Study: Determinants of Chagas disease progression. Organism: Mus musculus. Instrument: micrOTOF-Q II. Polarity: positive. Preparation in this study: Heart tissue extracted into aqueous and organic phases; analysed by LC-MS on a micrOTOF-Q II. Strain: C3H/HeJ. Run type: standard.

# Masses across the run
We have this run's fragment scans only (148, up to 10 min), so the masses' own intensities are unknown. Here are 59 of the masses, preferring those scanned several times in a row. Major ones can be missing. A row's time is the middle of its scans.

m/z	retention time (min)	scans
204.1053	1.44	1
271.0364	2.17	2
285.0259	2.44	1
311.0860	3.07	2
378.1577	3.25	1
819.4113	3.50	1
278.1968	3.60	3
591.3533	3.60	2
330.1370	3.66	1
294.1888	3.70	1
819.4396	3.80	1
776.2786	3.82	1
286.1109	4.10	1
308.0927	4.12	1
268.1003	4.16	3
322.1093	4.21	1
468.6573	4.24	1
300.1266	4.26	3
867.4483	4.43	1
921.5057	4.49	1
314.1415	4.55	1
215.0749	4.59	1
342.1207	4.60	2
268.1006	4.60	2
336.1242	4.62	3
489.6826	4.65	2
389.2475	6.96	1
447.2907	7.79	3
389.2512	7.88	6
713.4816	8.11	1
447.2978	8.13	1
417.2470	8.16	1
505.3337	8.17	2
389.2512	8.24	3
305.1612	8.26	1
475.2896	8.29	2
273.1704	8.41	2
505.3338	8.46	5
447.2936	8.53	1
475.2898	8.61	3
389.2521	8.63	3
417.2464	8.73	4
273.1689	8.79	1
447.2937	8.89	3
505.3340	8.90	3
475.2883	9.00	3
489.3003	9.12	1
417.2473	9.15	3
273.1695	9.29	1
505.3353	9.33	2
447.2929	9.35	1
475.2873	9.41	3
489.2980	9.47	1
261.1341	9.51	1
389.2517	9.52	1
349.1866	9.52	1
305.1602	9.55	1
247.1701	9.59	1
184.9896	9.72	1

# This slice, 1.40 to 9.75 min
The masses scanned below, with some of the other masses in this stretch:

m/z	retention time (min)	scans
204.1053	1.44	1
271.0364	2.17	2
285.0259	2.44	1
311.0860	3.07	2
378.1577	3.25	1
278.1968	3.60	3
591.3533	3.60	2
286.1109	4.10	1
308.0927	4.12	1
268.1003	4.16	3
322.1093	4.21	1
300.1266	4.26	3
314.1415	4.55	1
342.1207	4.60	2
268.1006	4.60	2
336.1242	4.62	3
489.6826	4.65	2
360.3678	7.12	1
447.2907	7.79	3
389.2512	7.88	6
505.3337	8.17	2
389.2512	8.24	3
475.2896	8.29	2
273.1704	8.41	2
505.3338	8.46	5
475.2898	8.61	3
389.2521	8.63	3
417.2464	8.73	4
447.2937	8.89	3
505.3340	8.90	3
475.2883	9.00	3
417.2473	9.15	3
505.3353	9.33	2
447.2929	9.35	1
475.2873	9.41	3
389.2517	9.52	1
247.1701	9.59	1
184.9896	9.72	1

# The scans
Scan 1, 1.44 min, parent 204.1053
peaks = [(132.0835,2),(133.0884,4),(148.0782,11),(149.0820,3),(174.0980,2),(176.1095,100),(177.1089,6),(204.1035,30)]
Neutral losses: CO to 176.1095. Best ion formula, uncertain: C12H14NO2+. This scan alone may not settle the call.

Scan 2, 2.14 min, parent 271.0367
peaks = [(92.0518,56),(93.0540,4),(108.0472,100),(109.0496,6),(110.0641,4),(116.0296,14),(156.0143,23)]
sulfamethizole, Cc1nnc(NS(=O)(=O)c2ccc(N)cc2)s1; C9H10N4O2S2, [M+H]+. No standard was run.

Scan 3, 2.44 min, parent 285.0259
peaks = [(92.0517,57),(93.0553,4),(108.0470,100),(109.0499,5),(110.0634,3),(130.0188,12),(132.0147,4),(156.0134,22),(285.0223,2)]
Likely Sulfachloropyridazine, Nc1ccc(S(=O)(=O)Nc2ccc(Cl)nn2)cc1 (C10H9ClN4O2S, [M+H]+).

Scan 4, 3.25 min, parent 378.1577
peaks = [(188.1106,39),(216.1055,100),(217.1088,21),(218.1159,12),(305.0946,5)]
Neutral losses: C6H10O5 to 216.1055. Tentative formulas, best first: C16H28NO7S+, score 0.17. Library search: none.

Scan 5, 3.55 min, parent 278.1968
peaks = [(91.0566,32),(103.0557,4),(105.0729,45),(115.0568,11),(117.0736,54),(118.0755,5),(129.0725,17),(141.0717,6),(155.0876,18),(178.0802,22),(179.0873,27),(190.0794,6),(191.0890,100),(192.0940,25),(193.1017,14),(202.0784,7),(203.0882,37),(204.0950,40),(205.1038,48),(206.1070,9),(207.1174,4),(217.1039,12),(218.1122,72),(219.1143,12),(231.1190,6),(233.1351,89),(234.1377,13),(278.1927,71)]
Tentative formulas, best first: C17H28NS+, score 0.52. The first would be C17H27NS as [M+H]+. Under C17H28NS+: peaks explained: 233.1351 C15H21S+, 191.0890 C12H15S+, 117.0736 C6H13S+. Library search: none.

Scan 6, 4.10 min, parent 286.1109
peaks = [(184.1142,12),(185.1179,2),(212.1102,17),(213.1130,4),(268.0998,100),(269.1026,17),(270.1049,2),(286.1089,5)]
Neutral losses: H2O to 268.0998, C2H2O3 to 212.1102. Fragments: 268.0998 C16H14NO3+, 184.1142 C13H14N+. Likely Coumarin 343, O=C(O)c1cc2cc3c4c(c2oc1=O)CCCN4CCC3 (C16H15NO4, [M+H]+). Estimated probability 0.82. Class: Coumarins and derivatives.
Structure candidates for C16H15NO4 [M+H]+, most likely first:
- Coumarin 343, O=C(O)c1cc2cc3c4c(c2oc1=O)CCCN4CCC3, p=0.82
- something else, p=0.18

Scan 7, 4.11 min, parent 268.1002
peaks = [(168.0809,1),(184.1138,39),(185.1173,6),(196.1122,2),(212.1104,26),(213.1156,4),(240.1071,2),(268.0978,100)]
Best ion formula, uncertain: C16H14NO3+. Another ion of the same compound would help confirm this. Estimated probability 0.71.

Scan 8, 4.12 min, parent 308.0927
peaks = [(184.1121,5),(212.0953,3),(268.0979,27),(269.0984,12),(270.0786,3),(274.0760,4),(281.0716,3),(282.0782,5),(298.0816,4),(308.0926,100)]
Appears at about the same time as scan 6, and the two masses fit one molecule, C16H15NO4, as [M+H]+ there and [M+Na]+ here. Likely Coumarin 343, O=C(O)c1cc2cc3c4c(c2oc1=O)CCCN4CCC3 (C16H15NO4, [M+Na]+). Estimated probability 0.78. Class: Coumarins and derivatives. Another ion of the same compound would help confirm this.

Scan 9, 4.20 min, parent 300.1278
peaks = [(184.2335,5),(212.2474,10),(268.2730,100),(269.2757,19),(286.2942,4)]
The ion is C17H18NO4+. This scan alone may not settle the call. Much of the strong signal is not assigned to this ion.

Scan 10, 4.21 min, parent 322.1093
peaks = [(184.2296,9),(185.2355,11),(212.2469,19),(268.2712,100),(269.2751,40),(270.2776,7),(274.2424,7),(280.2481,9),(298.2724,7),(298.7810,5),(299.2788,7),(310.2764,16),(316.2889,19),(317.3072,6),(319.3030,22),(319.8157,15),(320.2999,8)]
The ion is C17H17NNaO4+. Another ion of the same compound would help confirm this.

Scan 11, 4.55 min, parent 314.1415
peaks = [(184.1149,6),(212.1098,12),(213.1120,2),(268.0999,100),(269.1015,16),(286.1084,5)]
Likely calcium adduct ion: CaC17H24NO2+. Estimated probability 0.59.

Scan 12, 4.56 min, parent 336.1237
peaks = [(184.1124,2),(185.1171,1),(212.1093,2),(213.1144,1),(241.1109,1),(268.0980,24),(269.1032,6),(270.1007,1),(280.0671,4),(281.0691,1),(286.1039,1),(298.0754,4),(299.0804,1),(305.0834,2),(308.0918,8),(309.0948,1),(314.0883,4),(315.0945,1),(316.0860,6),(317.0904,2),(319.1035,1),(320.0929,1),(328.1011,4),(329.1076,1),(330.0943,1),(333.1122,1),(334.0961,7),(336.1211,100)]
Neutral losses: C2H4 to 308.0918. Fragments: 308.0918 C16H15NNaO4+, 286.1039 C14H17NNaO4+, 212.1093 C14H14NO+, 184.1124 C13H14N+. Coumarin 314, CCOC(=O)c1cc2cc3c4c(c2oc1=O)CCCN4CCC3; C18H19NO4, [M+Na]+. No standard was run.

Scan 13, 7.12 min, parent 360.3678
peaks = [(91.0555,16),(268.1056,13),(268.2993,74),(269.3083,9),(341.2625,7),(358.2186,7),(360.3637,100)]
Fragment formulas: 268.2993 C18H38N+, 91.0555 C7H7+. [M]+ of C25H46N; probably Cetalkonium, CCCCCCCCCCCCCCCC[N+](C)(C)Cc1ccccc1 or a near isomer. Estimated probability 0.81.
Structure candidates for C25H46N [M]+, most likely first:
- Cetalkonium, CCCCCCCCCCCCCCCC[N+](C)(C)Cc1ccccc1, p=0.41
- something else, p=0.59

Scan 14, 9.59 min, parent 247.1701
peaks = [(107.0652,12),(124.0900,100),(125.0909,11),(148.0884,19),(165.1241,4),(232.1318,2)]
Best ion formula, uncertain: C16H23O2+. Estimated probability 0.54.

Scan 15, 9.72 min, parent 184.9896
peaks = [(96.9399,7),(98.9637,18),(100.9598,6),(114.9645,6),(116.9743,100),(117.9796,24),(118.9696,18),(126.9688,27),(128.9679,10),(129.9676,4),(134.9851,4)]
Likely inorganic or metal-containing ion. Estimated probability 0.80.

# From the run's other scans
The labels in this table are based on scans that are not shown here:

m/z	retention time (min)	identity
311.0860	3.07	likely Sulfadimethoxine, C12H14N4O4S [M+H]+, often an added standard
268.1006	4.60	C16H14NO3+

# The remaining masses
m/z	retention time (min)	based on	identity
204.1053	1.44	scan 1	tentatively C12H14NO2+
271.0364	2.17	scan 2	likely sulfamethizole, C9H10N4O2S2 [M+H]+, often an added standard
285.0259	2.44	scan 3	likely Sulfachloropyridazine, C10H9ClN4O2S [M+H]+, often an added standard
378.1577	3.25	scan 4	not assigned
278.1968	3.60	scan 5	not assigned
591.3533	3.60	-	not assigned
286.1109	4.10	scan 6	likely Coumarin 343, C16H15NO4 [M+H]+, usually a lab contaminant
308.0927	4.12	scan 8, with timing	probably [M+Na]+ of the molecule that gives 286.1109 (likely Coumarin 343), usually a lab contaminant
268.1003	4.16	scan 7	tentatively C16H14NO3+
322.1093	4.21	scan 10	probably C17H17NNaO4+
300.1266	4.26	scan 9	probably C17H18NO4+ (the spectrum may be mixed)
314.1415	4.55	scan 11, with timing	probably [M+H]+ of the molecule that gives 336.1242 (likely Coumarin 314), usually a lab contaminant
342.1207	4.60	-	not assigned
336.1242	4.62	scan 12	likely Coumarin 314, C18H19NO4 [M+Na]+, usually a lab contaminant
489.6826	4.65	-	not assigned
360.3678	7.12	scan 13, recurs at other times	likely Cetalkonium or an isomer, C25H46N [M]+, usually a lab contaminant (perhaps background, or a peak's tail)
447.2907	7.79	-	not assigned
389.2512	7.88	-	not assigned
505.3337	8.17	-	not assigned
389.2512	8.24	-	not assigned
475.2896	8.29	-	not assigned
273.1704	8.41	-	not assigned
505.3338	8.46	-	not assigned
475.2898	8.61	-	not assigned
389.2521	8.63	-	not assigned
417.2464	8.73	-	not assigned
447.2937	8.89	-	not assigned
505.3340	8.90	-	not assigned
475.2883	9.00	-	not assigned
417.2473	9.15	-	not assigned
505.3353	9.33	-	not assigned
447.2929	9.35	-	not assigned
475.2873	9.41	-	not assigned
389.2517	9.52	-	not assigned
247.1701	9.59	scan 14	tentatively C16H23O2+
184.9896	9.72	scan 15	probably an inorganic or metal-containing ion

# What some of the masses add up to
- At 4.10 min, 2 masses probably come from one molecule, likely Coumarin 343 (C16H15NO4), usually a lab contaminant: 286.1109 [M+H]+ and 308.0927 [M+Na]+.
- At 4.62 min, 2 masses probably come from one molecule, likely Coumarin 314 (C18H19NO4), usually a lab contaminant: 336.1242 [M+Na]+ and 314.1415 [M+H]+.